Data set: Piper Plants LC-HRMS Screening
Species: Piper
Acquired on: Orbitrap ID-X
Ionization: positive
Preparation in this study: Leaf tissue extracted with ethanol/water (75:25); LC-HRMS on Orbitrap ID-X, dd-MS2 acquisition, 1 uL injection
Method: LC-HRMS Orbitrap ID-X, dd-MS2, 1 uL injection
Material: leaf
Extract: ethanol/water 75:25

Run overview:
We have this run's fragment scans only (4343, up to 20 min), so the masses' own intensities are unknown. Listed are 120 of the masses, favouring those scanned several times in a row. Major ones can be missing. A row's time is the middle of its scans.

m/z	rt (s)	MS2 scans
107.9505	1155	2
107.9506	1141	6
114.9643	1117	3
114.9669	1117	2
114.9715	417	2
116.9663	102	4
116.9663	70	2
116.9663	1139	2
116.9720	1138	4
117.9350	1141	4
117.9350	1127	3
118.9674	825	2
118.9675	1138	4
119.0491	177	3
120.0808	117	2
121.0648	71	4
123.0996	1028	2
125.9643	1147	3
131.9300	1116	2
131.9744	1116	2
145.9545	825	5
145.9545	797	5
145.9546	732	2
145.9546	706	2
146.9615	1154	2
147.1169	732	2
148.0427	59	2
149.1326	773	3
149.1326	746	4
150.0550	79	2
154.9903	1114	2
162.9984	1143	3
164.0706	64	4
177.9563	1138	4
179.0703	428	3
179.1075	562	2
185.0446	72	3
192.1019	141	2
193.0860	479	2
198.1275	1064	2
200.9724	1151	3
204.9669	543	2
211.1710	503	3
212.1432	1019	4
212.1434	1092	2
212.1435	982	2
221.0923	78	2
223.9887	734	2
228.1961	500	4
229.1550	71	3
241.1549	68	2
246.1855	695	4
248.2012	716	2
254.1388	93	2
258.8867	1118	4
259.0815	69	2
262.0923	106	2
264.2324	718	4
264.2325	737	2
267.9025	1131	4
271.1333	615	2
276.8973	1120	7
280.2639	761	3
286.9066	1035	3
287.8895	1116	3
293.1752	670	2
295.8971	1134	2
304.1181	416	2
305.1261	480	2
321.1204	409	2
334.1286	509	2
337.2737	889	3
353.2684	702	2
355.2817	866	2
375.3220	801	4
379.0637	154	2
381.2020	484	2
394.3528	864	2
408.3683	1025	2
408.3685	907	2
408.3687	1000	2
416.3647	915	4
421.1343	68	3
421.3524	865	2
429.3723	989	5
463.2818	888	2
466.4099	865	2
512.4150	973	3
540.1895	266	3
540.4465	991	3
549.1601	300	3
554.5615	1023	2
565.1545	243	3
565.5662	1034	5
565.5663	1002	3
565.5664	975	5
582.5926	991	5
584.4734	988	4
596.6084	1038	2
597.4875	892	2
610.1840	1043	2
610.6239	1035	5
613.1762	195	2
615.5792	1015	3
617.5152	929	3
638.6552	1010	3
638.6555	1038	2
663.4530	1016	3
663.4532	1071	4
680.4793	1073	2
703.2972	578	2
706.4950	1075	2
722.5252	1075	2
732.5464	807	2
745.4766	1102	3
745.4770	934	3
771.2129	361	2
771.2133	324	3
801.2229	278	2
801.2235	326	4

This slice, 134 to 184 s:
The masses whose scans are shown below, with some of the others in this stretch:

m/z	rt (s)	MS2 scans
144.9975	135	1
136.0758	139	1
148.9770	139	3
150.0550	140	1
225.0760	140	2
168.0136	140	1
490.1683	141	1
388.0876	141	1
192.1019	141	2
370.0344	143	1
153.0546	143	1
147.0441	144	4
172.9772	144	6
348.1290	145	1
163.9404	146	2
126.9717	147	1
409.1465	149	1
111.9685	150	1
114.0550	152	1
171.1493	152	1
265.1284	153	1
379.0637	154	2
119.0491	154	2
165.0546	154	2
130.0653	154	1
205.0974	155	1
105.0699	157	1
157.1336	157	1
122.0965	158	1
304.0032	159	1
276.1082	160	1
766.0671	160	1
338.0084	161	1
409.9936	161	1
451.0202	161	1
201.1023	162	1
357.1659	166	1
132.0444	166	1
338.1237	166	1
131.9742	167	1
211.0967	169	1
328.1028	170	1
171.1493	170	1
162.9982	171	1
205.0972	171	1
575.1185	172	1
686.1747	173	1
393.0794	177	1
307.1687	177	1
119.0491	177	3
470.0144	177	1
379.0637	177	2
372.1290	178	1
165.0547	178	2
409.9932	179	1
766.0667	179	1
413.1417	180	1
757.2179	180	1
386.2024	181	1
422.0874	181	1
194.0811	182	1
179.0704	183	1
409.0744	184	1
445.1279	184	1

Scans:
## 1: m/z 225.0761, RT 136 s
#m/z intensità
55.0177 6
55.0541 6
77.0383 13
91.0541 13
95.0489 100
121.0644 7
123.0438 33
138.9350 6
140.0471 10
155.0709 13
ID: Ion C11H13O5+, likely [M+H]+ of C11H12O5; structure open.
Chance of each structure for C11H12O5 [M+H]+:
  COc1cc(C=O)cc(OC)c1OC(C)=O: 30%
  other: 70%
Annotated peaks:
  55.0177: C3H3O+
  55.0541: C4H7+
  77.0383: C6H5+
  91.0541: C7H7+
  95.0489: C6H7O+
  121.0644: C8H9O+
  123.0438: C7H7O2+
  155.0709: C8H11O3+ loss of C3H2O2

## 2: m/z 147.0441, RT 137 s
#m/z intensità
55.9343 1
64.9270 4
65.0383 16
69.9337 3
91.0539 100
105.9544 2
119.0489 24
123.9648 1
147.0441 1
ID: The ion is C9H7O2+.
Annotated peaks:
  65.0383: C5H5+ loss of C4H2O2
  91.0539: C7H7+ loss of C2O2
  119.0489: C8H7O+ loss of CO
  147.0441: precursor

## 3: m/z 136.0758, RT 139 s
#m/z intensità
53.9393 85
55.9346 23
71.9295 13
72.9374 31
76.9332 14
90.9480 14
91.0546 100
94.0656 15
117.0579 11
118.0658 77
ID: The ion is C8H10NO+.
Annotated peaks:
  91.0546: C7H7+ loss of CH3NO
  94.0656: C6H8N+ loss of C2H2O
  117.0579: C8H7N+•
  118.0658: C8H8N+ loss of H2O

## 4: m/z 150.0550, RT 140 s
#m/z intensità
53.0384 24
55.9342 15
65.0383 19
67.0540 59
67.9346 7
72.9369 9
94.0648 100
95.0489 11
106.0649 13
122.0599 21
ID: The ion is C8H8NO2+.
Annotated peaks:
  53.0384: C4H5+ loss of C4H3NO2
  65.0383: C5H5+ loss of C3H3NO2
  67.0540: C5H7+ loss of C3HNO2
  94.0648: C6H8N+ loss of C2O2
  95.0489: C6H7O+ loss of C2HNO
  106.0649: C7H8N+ loss of CO2
  122.0599: C7H8NO+ loss of CO

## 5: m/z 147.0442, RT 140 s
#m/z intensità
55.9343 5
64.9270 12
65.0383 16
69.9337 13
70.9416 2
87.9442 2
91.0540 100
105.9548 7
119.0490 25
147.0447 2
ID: The ion is C9H7O2+.
Annotated peaks:
  65.0383: C5H5+ loss of C4H2O2
  91.0540: C7H7+ loss of C2O2
  119.0490: C8H7O+ loss of CO
  147.0447: precursor

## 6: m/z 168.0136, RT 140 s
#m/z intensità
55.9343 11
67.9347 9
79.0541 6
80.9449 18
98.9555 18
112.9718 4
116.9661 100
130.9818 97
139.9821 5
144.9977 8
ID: Likely inorganic or metal-containing ion.

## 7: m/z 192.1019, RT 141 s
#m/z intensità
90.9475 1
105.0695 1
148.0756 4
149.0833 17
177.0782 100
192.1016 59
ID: The ion is C11H14NO2+.
Annotated peaks:
  149.0833: C9H11NO+•
  177.0782: C10H11NO2+•
  192.1016: precursor

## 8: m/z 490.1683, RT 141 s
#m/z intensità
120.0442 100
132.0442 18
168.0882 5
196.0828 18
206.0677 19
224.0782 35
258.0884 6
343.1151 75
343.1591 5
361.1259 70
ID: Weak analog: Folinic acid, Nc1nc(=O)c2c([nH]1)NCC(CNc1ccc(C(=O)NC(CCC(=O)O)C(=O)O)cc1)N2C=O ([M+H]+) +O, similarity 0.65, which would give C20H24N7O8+. Losses from the precursor: C5H7NO3 to 361.1259.

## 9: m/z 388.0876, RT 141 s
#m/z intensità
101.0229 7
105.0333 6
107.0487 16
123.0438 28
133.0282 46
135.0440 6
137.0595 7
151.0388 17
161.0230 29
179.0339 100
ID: The ion is C15H18NO11+.
Annotated peaks:
  101.0229: C4H5O3+
  105.0333: C7H5O+
  107.0487: C7H7O+
  123.0438: C7H7O2+
  133.0282: C8H5O2+
  135.0440: C8H7O2+
  137.0595: C8H9O2+
  151.0388: C8H7O3+
  161.0230: C9H5O3+
  179.0339: C9H7O4+

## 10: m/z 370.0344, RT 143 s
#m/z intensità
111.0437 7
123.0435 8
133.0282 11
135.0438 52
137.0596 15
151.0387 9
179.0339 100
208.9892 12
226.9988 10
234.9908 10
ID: Reads as iron adduct ion (FeC14H18O8+). A better scan would help confirm this.

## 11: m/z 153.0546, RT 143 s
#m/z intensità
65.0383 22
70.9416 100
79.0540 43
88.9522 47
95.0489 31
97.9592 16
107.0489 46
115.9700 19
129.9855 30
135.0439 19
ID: Ion C8H9O3+, likely [M+H]+ of C8H8O3; structure open. Much of the strong signal is not assigned to this ion.

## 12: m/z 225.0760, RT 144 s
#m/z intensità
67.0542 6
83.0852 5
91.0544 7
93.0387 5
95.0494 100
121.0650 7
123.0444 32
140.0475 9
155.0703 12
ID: Ion C11H13O5+, likely [M+H]+ of C11H12O5; structure open.
Chance of each structure for C11H12O5 [M+H]+:
  COc1cc(C=O)cc(OC)c1OC(C)=O: 30%
  other: 70%
Annotated peaks:
  67.0542: C5H7+
  91.0544: C7H7+
  95.0494: C6H7O+
  121.0650: C8H9O+
  123.0444: C7H7O2+
  155.0703: C8H11O3+ loss of C3H2O2

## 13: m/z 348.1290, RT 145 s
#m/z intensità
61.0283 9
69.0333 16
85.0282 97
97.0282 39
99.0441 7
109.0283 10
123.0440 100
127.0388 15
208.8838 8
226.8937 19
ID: The ion is C14H22NO9+. Class: Organooxygen compounds.
Annotated peaks:
  61.0283: C2H5O2+
  69.0333: C4H5O+
  85.0282: C4H5O2+
  97.0282: C5H5O2+
  99.0441: C5H7O2+
  109.0283: C6H5O2+
  123.0440: C7H7O2+
  127.0388: C6H7O3+

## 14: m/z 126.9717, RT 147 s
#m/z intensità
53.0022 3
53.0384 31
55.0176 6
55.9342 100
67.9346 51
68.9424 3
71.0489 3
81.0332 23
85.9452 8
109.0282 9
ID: Reads as iron adduct ion (FeC3H5NO+).

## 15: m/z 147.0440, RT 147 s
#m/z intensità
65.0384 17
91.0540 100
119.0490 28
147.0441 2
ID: The ion is C9H7O2+.
Annotated peaks:
  65.0384: C5H5+ loss of C4H2O2
  91.0540: C7H7+ loss of C2O2
  119.0490: C8H7O+ loss of CO
  147.0441: precursor

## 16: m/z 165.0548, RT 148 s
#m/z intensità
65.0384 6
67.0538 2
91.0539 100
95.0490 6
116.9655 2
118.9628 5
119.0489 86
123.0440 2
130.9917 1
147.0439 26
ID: The ion is C9H9O3+.
Annotated peaks:
  65.0384: C5H5+
  91.0539: C7H7+ loss of C2H2O3
  95.0490: C6H7O+ loss of C3H2O2
  119.0489: C8H7O+ loss of CH2O2
  147.0439: C9H7O2+ loss of H2O

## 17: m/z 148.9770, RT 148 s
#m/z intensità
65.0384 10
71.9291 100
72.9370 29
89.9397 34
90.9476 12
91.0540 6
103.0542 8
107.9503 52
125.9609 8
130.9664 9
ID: Likely inorganic or metal-containing ion.

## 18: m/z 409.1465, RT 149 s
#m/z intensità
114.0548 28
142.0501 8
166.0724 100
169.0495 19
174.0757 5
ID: Small ions: 169.0495 C8H9O4+, 142.0501 C6H8NO3+, 114.0548 C5H8NO2+.

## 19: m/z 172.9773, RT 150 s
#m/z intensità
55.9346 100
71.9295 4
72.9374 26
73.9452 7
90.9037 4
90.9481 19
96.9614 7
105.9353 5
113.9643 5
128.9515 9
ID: Likely inorganic or metal-containing ion.

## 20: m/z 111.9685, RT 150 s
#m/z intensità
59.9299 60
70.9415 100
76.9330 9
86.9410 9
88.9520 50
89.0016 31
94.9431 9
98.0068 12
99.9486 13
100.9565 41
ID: Likely inorganic or metal-containing ion.

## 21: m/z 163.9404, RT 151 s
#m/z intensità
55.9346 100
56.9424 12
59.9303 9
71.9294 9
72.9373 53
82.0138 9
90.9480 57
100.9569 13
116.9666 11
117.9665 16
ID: Likely inorganic or metal-containing ion.

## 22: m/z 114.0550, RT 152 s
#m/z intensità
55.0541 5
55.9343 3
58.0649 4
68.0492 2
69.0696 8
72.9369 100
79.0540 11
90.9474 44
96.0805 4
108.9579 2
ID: Tentative composition C5H8NO2+. Much of the strong signal is not assigned to this ion.

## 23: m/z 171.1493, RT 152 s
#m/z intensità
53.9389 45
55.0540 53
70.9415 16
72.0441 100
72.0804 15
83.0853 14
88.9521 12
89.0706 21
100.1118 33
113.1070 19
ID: Ion C9H19N2O+, likely [M+H]+ of C9H18N2O; structure open.
Chance of each structure for C9H18N2O [M+H]+:
  3-Cyclohexyl-1,1-dimethylurea, CN(C)C(=O)NC1CCCCC1: 31%
  other: 69%
Annotated peaks:
  55.0540: C4H7+
  72.0441: C3H6NO+ loss of C6H13N
  72.0804: C4H10N+ loss of C5H9NO
  83.0853: C6H11+ loss of C3H8N2O
  89.0706: C3H9N2O+ loss of C6H10
  100.1118: C6H14N+ loss of C3H5NO
  113.1070: C6H13N2+ loss of C3H6O

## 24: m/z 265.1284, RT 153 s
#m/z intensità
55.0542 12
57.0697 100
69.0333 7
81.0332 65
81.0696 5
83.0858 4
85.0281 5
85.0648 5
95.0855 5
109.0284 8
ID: Ion C11H21O7+, likely [M+H]+ of C11H20O7; structure open.
Chance of each structure for C11H20O7 [M+H]+:
  CC(C)CC(=O)OC1C(O)C(O)C(O)C(O)C1O (in silico): 7%
  CCC(C)C(=O)OC1C(O)C(O)C(O)C(O)C1O (in silico): 5%
  other: 88%
Annotated peaks:
  55.0542: C4H7+
  57.0697: C4H9+
  69.0333: C4H5O+
  81.0332: C5H5O+
  81.0696: C6H9+
  83.0858: C6H11+
  85.0281: C4H5O2+
  85.0648: C5H9O+
  95.0855: C7H11+
  109.0284: C6H5O2+

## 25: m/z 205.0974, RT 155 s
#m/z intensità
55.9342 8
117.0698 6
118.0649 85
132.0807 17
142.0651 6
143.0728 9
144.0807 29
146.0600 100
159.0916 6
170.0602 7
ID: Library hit: Tryptophan; C11H12N2O2; [M+H]+; NC(Cc1c[nH]c2ccccc12)C(=O)O.
Annotated peaks:
  117.0698: C9H9+ loss of C2H4N2O2
  118.0649: C8H8N+ loss of C3H5NO2
  132.0807: C9H10N+ loss of C2H3NO2
  142.0651: C10H8N+ loss of CH5NO2
  144.0807: C10H10N+ loss of CH3NO2
  146.0600: C9H8NO+ loss of C2H5NO
  159.0916: C10H11N2+ tryptophan immonium
  170.0602: C11H8NO+ loss of H2O + NH3

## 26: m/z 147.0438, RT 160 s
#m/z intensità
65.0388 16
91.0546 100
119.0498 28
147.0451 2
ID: The ion is C9H7O2+.
Annotated peaks:
  65.0388: C5H5+ loss of C4H2O2
  91.0546: C7H7+ loss of C2O2
  119.0498: C8H7O+ loss of CO
  147.0451: precursor

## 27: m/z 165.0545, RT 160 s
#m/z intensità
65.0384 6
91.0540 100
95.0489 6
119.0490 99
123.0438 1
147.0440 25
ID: The ion is C9H9O3+.
Annotated peaks:
  65.0384: C5H5+
  91.0540: C7H7+ loss of C2H2O3
  95.0489: C6H7O+ loss of C3H2O2
  119.0490: C8H7O+ loss of CH2O2
  147.0440: C9H7O2+ loss of H2O

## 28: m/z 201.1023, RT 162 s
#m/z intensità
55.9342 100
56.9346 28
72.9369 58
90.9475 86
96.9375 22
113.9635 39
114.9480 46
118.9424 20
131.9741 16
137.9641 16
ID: Tentative composition C12H13N2O+. This ion alone may not settle the call. Much of the strong signal is not assigned to this ion.

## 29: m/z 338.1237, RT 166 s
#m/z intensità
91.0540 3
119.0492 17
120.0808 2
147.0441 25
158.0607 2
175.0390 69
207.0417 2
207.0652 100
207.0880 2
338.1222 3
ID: The ion is C16H20NO7+.
Annotated peaks:
  119.0492: C8H7O+
  147.0441: C9H7O2+
  175.0390: C10H7O3+
  207.0652: C11H11O4+
  338.1222: precursor

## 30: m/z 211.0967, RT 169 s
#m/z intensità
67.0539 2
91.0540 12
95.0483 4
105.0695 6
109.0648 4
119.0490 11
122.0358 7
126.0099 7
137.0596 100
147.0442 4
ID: Ion C11H15O4+, likely [M+H]+ of C11H14O4; structure open.
Chance of each structure for C11H14O4 [M+H]+:
  COC(=O)CCc1ccc(O)c(OC)c1: 33%
  other: 67%
Annotated peaks:
  91.0540: C7H7+
  105.0695: C8H9+
  119.0490: C8H7O+ loss of C3H8O3
  137.0596: C8H9O2+ loss of C3H6O2

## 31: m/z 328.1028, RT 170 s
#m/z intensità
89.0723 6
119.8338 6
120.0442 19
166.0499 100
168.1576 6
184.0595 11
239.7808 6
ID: The ion is C14H18NO8+.
Annotated peaks:
  120.0442: C7H6NO+
  166.0499: C8H8NO3+
  184.0595: C8H10NO4+

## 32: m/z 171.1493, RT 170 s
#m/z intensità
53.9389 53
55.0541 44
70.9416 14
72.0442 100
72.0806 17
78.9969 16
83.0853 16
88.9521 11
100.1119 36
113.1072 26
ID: Ion C9H19N2O+, likely [M+H]+ of C9H18N2O; structure open.
Chance of each structure for C9H18N2O [M+H]+:
  3-Cyclohexyl-1,1-dimethylurea, CN(C)C(=O)NC1CCCCC1: 13%
  other: 87%
Annotated peaks:
  55.0541: C4H7+
  72.0442: C3H6NO+ loss of C6H13N
  72.0806: C4H10N+ loss of C5H9NO
  83.0853: C6H11+ loss of C3H8N2O
  100.1119: C6H14N+ loss of C3H5NO
  113.1072: C6H13N2+ loss of C3H6O

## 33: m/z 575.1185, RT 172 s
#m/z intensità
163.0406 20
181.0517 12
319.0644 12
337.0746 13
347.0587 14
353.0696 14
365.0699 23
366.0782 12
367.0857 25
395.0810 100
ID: Ion C30H23O12+, likely [M+H]+ of C30H22O12; structure open. Much of the strong signal is not assigned to this ion.

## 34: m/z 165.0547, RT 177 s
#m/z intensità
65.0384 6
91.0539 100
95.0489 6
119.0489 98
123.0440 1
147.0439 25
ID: The ion is C9H9O3+.
Annotated peaks:
  65.0384: C5H5+
  91.0539: C7H7+ loss of C2H2O3
  95.0489: C6H7O+ loss of C3H2O2
  119.0489: C8H7O+ loss of CH2O2
  147.0439: C9H7O2+ loss of H2O

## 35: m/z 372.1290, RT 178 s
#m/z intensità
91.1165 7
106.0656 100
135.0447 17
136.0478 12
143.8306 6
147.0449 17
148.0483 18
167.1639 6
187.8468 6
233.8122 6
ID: Tentative composition C16H22NO9+.
Annotated peaks:
  106.0656: C7H8N+
  135.0447: C8H7O2+

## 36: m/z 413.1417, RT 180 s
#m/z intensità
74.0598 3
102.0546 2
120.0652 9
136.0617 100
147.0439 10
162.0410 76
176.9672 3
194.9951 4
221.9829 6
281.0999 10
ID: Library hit: N6-Threonylcarbamoyladenosine; C15H20N6O8; [M+H]+; CC(O)C(NC(=O)Nc1ncnc2c1ncn2C1OC(CO)C(O)C1O)C(=O)O.
Annotated peaks:
  74.0598: C3H8NO+
  102.0546: C4H8NO2+
  120.0652: C4H10NO3+
  136.0617: C5H6N5+ protonated adenine
  162.0410: C6H4N5O+
  281.0999: C12H15N3O5+•

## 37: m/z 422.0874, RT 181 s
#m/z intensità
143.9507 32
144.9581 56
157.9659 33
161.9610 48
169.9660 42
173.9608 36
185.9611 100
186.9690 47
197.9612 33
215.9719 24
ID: Likely inorganic or metal-containing ion.

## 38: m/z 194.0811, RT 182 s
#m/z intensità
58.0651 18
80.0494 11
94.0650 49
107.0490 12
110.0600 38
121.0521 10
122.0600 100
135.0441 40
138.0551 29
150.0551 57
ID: The ion is C10H12NO3+.
Annotated peaks:
  58.0651: C3H8N+
  80.0494: C5H6N+
  94.0650: C6H8N+
  107.0490: C7H7O+ loss of C3H5NO2
  110.0600: C6H8NO+ loss of C4H4O2
  121.0521: C7H7NO+•
  122.0600: C7H8NO+ loss of C3H4O2
  135.0441: C8H7O2+ loss of C2H5NO
  138.0551: C7H8NO2+ loss of C3H4O
  150.0551: C8H8NO2+ loss of C2H4O

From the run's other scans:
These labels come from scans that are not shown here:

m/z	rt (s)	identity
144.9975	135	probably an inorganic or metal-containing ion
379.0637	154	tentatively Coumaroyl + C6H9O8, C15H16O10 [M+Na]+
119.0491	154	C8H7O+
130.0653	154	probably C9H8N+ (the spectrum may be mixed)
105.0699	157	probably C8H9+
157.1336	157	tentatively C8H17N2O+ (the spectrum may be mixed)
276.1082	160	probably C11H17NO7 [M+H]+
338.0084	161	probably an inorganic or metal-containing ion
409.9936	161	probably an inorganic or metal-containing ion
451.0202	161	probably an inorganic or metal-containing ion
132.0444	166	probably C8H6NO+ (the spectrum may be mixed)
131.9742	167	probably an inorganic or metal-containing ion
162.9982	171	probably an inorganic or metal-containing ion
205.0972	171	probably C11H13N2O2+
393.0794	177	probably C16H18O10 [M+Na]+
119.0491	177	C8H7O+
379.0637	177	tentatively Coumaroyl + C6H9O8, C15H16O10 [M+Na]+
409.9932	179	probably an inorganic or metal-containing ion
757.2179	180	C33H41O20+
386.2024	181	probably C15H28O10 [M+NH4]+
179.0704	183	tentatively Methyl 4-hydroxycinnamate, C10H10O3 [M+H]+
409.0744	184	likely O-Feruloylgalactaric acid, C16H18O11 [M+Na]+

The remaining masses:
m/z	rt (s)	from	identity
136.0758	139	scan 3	C8H10NO+
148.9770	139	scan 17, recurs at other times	probably an inorganic or metal-containing ion (perhaps background, or a peak's tail)
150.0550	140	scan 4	C8H8NO2+
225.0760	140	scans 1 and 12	probably C11H12O5 [M+H]+
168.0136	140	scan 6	probably an inorganic or metal-containing ion
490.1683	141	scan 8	unknown
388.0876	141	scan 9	C15H18NO11+
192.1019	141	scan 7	C11H14NO2+
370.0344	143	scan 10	probably an iron adduct ion
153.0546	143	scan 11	probably C8H8O3 [M+H]+ (the spectrum may be mixed)
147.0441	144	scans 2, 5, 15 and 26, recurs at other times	C9H7O2+ (perhaps background, or a peak's tail)
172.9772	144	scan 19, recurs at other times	probably an inorganic or metal-containing ion (perhaps background, or a peak's tail)
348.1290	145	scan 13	C14H22NO9+
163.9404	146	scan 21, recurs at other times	probably an inorganic or metal-containing ion (perhaps background, or a peak's tail)
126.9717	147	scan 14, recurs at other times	probably an iron adduct ion (perhaps background, or a peak's tail)
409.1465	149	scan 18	unknown
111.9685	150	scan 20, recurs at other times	probably an inorganic or metal-containing ion (perhaps background, or a peak's tail)
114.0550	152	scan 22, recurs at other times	tentatively C5H8NO2+ (the spectrum may be mixed) (perhaps background, or a peak's tail)
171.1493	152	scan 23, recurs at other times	probably C9H18N2O [M+H]+ (perhaps background, or a peak's tail)
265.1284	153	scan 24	probably C11H20O7 [M+H]+
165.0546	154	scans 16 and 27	C9H9O3+
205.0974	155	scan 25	putatively Tryptophan, C11H12N2O2 [M+H]+
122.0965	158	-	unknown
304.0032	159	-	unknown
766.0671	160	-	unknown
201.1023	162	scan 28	tentatively C12H13N2O+ (the spectrum may be mixed)
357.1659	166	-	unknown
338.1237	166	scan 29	C16H20NO7+
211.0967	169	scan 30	probably C11H14O4 [M+H]+
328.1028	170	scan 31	C14H18NO8+
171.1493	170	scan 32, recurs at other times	probably C9H18N2O [M+H]+ (perhaps background, or a peak's tail)
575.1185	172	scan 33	probably C30H22O12 [M+H]+ (the spectrum may be mixed)
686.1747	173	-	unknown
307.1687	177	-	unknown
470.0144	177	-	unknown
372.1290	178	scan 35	tentatively C16H22NO9+
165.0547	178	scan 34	C9H9O3+
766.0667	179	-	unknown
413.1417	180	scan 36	putatively N6-Threonylcarbamoyladenosine, C15H20N6O8 [M+H]+
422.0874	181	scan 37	probably an inorganic or metal-containing ion
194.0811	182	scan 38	C10H12NO3+
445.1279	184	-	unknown